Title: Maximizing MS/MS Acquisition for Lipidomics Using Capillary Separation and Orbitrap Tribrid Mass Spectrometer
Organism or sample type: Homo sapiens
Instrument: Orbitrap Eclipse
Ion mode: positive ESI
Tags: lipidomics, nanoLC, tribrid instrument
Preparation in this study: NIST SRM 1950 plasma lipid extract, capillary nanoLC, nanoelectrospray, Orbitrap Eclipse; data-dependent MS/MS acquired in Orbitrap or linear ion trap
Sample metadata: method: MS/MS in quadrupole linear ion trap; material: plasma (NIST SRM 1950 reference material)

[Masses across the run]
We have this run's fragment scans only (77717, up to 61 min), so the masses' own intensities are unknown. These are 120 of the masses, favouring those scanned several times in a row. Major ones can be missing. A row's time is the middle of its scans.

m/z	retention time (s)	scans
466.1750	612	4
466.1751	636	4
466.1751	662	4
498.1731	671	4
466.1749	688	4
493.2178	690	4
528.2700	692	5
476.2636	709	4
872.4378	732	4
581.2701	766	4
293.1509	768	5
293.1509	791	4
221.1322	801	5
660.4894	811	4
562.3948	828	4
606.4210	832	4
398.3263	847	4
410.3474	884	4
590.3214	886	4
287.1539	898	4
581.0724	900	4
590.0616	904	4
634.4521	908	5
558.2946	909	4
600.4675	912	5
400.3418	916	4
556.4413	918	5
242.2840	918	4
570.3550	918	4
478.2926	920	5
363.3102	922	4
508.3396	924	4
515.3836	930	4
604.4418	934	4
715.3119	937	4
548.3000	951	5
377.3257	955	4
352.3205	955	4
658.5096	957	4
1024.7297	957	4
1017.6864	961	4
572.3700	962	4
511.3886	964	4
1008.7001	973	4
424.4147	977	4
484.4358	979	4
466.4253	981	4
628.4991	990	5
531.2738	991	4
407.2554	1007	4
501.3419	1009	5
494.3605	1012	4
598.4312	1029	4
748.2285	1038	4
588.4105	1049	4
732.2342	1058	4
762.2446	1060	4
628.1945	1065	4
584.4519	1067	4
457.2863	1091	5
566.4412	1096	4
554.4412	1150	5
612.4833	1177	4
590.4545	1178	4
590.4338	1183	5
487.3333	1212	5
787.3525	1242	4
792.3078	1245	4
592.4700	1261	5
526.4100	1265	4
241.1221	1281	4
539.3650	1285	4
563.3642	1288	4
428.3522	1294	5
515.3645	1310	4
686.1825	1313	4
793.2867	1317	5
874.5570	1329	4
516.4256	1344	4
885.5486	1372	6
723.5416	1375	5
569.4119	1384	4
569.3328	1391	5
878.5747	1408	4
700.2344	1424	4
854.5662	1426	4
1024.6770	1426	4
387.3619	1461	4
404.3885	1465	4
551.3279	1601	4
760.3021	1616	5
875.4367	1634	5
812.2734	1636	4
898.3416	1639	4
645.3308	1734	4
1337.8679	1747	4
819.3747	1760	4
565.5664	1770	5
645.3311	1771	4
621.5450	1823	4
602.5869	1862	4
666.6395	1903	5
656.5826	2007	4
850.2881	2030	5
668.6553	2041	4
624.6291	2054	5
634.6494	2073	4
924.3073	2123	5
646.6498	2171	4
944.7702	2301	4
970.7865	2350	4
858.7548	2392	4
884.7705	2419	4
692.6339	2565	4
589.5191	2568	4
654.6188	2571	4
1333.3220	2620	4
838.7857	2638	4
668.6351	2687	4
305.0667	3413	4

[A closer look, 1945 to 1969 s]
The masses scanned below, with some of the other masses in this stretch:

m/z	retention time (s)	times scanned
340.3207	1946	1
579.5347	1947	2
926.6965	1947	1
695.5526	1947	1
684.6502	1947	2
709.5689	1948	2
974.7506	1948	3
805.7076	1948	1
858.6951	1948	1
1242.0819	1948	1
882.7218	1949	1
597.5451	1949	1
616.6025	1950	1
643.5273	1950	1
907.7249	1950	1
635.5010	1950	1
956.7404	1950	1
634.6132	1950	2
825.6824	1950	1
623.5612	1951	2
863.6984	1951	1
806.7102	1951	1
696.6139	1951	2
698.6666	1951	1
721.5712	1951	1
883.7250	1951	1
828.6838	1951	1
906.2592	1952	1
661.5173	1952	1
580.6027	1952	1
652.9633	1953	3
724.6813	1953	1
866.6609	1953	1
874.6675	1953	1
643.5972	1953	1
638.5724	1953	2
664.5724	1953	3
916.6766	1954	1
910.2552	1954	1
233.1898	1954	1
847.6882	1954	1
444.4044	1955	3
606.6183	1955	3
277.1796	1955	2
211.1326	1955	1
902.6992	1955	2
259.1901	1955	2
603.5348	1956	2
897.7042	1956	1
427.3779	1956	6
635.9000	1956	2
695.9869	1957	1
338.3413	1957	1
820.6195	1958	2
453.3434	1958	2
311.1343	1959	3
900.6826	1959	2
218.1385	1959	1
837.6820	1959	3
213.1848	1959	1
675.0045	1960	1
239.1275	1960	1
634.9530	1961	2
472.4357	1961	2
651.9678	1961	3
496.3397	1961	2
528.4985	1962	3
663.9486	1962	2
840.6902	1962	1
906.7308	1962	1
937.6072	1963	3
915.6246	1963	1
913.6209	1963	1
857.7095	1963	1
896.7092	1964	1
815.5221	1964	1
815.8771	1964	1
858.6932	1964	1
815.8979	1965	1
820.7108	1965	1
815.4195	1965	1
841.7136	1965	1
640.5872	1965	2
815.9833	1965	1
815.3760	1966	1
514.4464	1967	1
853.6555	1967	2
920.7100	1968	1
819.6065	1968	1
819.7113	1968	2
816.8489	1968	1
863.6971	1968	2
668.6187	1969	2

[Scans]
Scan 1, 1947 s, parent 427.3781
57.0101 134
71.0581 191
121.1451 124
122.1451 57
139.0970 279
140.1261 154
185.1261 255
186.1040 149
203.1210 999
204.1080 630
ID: The ion is C26H51O4+. A better scan would help confirm this. Much of the strong signal is not assigned to this ion.

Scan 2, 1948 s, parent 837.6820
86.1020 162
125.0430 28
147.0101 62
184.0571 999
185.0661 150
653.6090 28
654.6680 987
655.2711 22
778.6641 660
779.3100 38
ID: Tentative composition C47H95N2NaO6P+. A better scan would help confirm this.

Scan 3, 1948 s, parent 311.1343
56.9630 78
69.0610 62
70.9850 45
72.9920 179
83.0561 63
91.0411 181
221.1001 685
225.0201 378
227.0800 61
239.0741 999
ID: Likely siloxane background ion. A better scan would help confirm this.

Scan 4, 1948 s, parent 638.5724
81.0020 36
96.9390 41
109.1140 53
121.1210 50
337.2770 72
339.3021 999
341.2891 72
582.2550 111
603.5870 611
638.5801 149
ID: Tentative composition C39H76NO5+.

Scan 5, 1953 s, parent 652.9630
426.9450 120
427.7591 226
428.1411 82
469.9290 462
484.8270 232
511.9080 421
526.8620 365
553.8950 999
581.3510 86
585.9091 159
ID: Likely inorganic or metal-containing ion.

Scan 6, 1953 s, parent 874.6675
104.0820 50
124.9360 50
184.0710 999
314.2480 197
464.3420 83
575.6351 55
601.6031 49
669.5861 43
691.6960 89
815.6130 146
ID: Tentative composition C52H93NO7P+.

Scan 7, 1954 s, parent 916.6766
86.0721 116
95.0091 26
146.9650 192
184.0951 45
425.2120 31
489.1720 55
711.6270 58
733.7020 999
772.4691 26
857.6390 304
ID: The ion is C52H96NNaO8P+. This ion alone may not settle the call.

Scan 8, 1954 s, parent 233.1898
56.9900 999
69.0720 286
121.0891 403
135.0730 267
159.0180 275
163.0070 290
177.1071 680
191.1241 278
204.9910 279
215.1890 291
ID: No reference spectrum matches. Formula: undetermined.

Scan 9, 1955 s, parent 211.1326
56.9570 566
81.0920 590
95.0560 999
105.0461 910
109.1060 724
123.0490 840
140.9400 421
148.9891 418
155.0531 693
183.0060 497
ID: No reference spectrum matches. Formula: undetermined.

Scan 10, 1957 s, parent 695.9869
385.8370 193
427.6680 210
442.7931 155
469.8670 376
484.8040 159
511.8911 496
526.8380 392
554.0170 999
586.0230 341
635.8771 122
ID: Likely inorganic or metal-containing ion.

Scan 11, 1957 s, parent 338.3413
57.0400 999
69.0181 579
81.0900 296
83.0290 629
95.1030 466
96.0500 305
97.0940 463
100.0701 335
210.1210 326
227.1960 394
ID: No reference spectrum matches. Formula: undetermined.

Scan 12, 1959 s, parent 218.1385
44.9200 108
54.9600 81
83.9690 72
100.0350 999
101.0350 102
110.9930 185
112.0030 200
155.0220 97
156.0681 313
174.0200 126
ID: Tentative composition C10H20NO4+. Much of the strong signal is not assigned to this ion.

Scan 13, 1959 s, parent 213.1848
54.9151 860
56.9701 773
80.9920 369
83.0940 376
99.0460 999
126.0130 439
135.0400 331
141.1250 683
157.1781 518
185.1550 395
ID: Tentative composition C13H25O2+. Much of the strong signal is not assigned to this ion.

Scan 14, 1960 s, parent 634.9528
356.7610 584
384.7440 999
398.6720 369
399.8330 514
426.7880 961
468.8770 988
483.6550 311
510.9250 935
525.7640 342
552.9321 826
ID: Likely inorganic or metal-containing ion.

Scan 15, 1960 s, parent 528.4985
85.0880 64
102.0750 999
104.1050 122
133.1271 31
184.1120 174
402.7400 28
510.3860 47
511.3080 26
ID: Tentative composition C32H66NO4+. A better scan would help confirm this.

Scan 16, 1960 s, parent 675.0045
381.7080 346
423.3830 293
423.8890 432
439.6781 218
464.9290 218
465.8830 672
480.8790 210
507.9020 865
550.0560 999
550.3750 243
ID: Likely inorganic or metal-containing ion.

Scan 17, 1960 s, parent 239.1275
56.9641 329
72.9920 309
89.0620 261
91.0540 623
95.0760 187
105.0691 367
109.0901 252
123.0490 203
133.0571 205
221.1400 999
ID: Tentative composition C13H19O4+.

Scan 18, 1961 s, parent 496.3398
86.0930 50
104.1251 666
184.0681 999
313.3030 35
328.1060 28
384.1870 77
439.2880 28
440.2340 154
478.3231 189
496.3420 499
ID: The ion is C24H51NO7P+. Much of the strong signal is not assigned to this ion.

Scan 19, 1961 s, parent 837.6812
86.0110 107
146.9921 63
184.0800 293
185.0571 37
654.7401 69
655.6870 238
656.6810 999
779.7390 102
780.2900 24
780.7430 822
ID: Likely the lipid SM 42:1;O2 (C47H95N2O6P, [M+Na]+). A better scan would help confirm this.

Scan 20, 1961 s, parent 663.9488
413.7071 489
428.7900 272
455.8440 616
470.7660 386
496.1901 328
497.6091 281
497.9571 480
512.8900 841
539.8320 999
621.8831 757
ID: Likely inorganic or metal-containing ion.

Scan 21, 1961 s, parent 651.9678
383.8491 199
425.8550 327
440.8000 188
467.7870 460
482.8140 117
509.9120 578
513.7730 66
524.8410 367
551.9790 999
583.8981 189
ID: Likely inorganic or metal-containing ion.

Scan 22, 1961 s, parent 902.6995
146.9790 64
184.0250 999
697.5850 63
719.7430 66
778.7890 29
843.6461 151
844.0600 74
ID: Tentative composition C54H97NO7P+. A better scan would help confirm this.

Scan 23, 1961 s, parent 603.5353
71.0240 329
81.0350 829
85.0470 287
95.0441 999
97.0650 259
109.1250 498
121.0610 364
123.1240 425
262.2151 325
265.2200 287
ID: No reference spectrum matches. Formula: undetermined.

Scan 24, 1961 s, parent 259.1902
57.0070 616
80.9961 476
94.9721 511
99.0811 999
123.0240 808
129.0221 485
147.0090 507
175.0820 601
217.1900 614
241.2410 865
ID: Tentative composition C14H27O4+. Much of the strong signal is not assigned to this ion.

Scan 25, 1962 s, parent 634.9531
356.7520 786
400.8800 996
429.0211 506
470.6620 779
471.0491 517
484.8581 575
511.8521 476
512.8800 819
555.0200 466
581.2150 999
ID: Likely inorganic or metal-containing ion.

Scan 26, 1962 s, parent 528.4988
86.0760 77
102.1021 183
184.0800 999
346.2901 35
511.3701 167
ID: Tentative composition C32H66NO4+. A better scan would help confirm this. Much of the strong signal is not assigned to this ion.

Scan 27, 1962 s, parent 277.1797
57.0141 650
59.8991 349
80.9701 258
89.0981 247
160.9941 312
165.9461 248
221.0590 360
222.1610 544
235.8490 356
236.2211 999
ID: Tentative composition C17H25O3+. Much of the strong signal is not assigned to this ion.

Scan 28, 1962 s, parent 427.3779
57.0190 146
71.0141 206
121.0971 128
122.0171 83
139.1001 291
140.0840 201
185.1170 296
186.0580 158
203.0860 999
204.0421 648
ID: Ion C26H51O4+, likely [M+H]+ of C26H50O4; structure open.

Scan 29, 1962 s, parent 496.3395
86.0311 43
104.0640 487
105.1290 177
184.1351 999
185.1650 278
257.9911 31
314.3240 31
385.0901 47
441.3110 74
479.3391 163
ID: The ion is C24H51NO7P+. A better scan would help confirm this. Much of the strong signal is not assigned to this ion.

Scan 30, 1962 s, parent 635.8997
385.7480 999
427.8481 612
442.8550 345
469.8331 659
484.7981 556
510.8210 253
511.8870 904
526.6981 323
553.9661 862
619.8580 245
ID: Likely inorganic or metal-containing ion.

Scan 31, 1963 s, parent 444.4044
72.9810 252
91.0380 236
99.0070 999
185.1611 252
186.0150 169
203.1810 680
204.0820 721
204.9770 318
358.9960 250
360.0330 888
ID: Tentative composition C26H54NO4+. Much of the strong signal is not assigned to this ion.

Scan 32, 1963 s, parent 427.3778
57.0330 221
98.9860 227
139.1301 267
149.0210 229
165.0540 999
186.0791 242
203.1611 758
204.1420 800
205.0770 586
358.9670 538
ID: Tentative composition C26H51O4+. Much of the strong signal is not assigned to this ion.

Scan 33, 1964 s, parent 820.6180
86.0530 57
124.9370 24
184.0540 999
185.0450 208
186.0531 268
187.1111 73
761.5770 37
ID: Tentative composition C48H87NO7P+. A better scan would help confirm this. Much of the strong signal is not assigned to this ion.

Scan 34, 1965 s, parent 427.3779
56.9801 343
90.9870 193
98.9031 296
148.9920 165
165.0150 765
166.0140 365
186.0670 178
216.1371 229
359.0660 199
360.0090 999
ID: Tentative composition C26H51O4+. Much of the strong signal is not assigned to this ion.

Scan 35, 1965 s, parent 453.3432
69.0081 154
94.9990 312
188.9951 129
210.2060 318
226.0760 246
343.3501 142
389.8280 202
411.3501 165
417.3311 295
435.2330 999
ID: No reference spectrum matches. Formula: undetermined.

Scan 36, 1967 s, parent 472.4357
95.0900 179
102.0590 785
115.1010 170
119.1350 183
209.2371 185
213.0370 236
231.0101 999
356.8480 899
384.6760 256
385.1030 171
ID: Tentative composition C28H58NO4+. Much of the strong signal is not assigned to this ion.

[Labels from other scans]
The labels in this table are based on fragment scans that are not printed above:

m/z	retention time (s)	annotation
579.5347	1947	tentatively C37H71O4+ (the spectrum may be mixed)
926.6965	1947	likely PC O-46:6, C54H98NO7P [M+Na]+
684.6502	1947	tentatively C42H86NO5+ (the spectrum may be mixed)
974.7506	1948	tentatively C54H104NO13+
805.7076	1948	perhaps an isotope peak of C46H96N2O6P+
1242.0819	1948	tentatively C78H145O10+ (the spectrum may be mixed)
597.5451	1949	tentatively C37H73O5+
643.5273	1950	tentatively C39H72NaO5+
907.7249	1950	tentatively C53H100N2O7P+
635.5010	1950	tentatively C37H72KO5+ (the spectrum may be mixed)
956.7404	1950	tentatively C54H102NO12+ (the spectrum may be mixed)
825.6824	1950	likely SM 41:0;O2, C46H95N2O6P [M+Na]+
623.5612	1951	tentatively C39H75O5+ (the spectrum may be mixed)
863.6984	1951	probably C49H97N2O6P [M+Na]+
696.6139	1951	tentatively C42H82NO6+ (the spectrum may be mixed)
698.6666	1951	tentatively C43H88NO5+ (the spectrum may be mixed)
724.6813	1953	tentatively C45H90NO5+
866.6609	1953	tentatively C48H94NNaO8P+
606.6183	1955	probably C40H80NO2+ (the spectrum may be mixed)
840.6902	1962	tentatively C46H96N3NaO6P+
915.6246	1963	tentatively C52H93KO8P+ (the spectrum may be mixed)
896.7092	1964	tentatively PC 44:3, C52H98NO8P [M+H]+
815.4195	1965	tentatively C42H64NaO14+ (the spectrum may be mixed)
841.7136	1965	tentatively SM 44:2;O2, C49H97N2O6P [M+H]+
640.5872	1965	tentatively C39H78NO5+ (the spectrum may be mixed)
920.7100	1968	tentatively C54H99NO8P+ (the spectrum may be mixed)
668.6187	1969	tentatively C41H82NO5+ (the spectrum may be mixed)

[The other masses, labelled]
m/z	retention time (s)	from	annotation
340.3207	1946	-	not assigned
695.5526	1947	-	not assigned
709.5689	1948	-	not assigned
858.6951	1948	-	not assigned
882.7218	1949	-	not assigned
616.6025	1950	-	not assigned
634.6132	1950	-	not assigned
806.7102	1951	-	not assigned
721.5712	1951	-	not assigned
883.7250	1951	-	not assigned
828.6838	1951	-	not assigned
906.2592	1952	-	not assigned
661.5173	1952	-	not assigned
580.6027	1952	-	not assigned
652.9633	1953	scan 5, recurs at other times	probably an inorganic or metal-containing ion (perhaps background, or a peak's tail)
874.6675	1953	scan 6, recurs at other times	tentatively C52H93NO7P+ (perhaps background, or a peak's tail)
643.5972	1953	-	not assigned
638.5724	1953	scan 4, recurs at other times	tentatively C39H76NO5+ (perhaps background, or a peak's tail)
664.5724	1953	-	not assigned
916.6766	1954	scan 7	probably C52H96NNaO8P+
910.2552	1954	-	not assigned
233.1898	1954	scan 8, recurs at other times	not assigned (perhaps background, or a peak's tail)
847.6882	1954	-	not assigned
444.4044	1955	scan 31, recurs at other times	tentatively C26H54NO4+ (the spectrum may be mixed) (perhaps background, or a peak's tail)
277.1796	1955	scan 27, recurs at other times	tentatively C17H25O3+ (the spectrum may be mixed) (perhaps background, or a peak's tail)
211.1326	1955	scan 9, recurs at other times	not assigned (perhaps background, or a peak's tail)
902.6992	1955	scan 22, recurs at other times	tentatively C54H97NO7P+ (perhaps background, or a peak's tail)
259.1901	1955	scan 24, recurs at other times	tentatively C14H27O4+ (the spectrum may be mixed) (perhaps background, or a peak's tail)
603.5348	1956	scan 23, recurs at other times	not assigned (perhaps background, or a peak's tail)
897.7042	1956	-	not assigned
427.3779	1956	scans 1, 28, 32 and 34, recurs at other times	probably C26H50O4 [M+H]+ (perhaps background, or a peak's tail)
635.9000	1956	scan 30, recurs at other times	probably an inorganic or metal-containing ion (perhaps background, or a peak's tail)
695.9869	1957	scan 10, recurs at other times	probably an inorganic or metal-containing ion (perhaps background, or a peak's tail)
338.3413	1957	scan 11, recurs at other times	not assigned (perhaps background, or a peak's tail)
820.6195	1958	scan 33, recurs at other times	tentatively C48H87NO7P+ (the spectrum may be mixed) (perhaps background, or a peak's tail)
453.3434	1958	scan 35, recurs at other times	not assigned (perhaps background, or a peak's tail)
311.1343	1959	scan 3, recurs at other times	probably a siloxane background ion (perhaps background, or a peak's tail)
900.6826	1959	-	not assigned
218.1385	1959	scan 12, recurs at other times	tentatively C10H20NO4+ (the spectrum may be mixed) (perhaps background, or a peak's tail)
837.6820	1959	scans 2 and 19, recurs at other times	likely SM 42:1;O2, C47H95N2O6P [M+Na]+ (perhaps background, or a peak's tail)
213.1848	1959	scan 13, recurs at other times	tentatively C13H25O2+ (the spectrum may be mixed) (perhaps background, or a peak's tail)
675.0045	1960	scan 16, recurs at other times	probably an inorganic or metal-containing ion (perhaps background, or a peak's tail)
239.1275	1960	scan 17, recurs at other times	tentatively C13H19O4+ (perhaps background, or a peak's tail)
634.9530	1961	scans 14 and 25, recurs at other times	probably an inorganic or metal-containing ion (perhaps background, or a peak's tail)
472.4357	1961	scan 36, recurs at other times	tentatively C28H58NO4+ (the spectrum may be mixed) (perhaps background, or a peak's tail)
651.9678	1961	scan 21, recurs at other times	probably an inorganic or metal-containing ion (perhaps background, or a peak's tail)
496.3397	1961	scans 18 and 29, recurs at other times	probably C24H51NO7P+ (the spectrum may be mixed) (perhaps background, or a peak's tail)
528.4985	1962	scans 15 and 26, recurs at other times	tentatively C32H66NO4+ (perhaps background, or a peak's tail)
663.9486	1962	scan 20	probably an inorganic or metal-containing ion
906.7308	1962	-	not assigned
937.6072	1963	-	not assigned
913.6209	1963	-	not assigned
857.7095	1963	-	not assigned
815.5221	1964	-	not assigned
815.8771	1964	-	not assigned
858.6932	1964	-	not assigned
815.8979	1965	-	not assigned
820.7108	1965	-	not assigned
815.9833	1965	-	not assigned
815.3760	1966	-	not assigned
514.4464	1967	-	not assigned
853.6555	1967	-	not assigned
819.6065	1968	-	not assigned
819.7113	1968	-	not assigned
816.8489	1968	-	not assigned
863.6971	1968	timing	probably [M+Na]+ of the molecule that gives 841.7136 (tentatively SM 44:2;O2)

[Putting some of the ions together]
- At 1965 s, 2 masses probably come from one molecule, tentatively SM 44:2;O2 (C49H97N2O6P): 841.7136 [M+H]+ and 863.6971 [M+Na]+.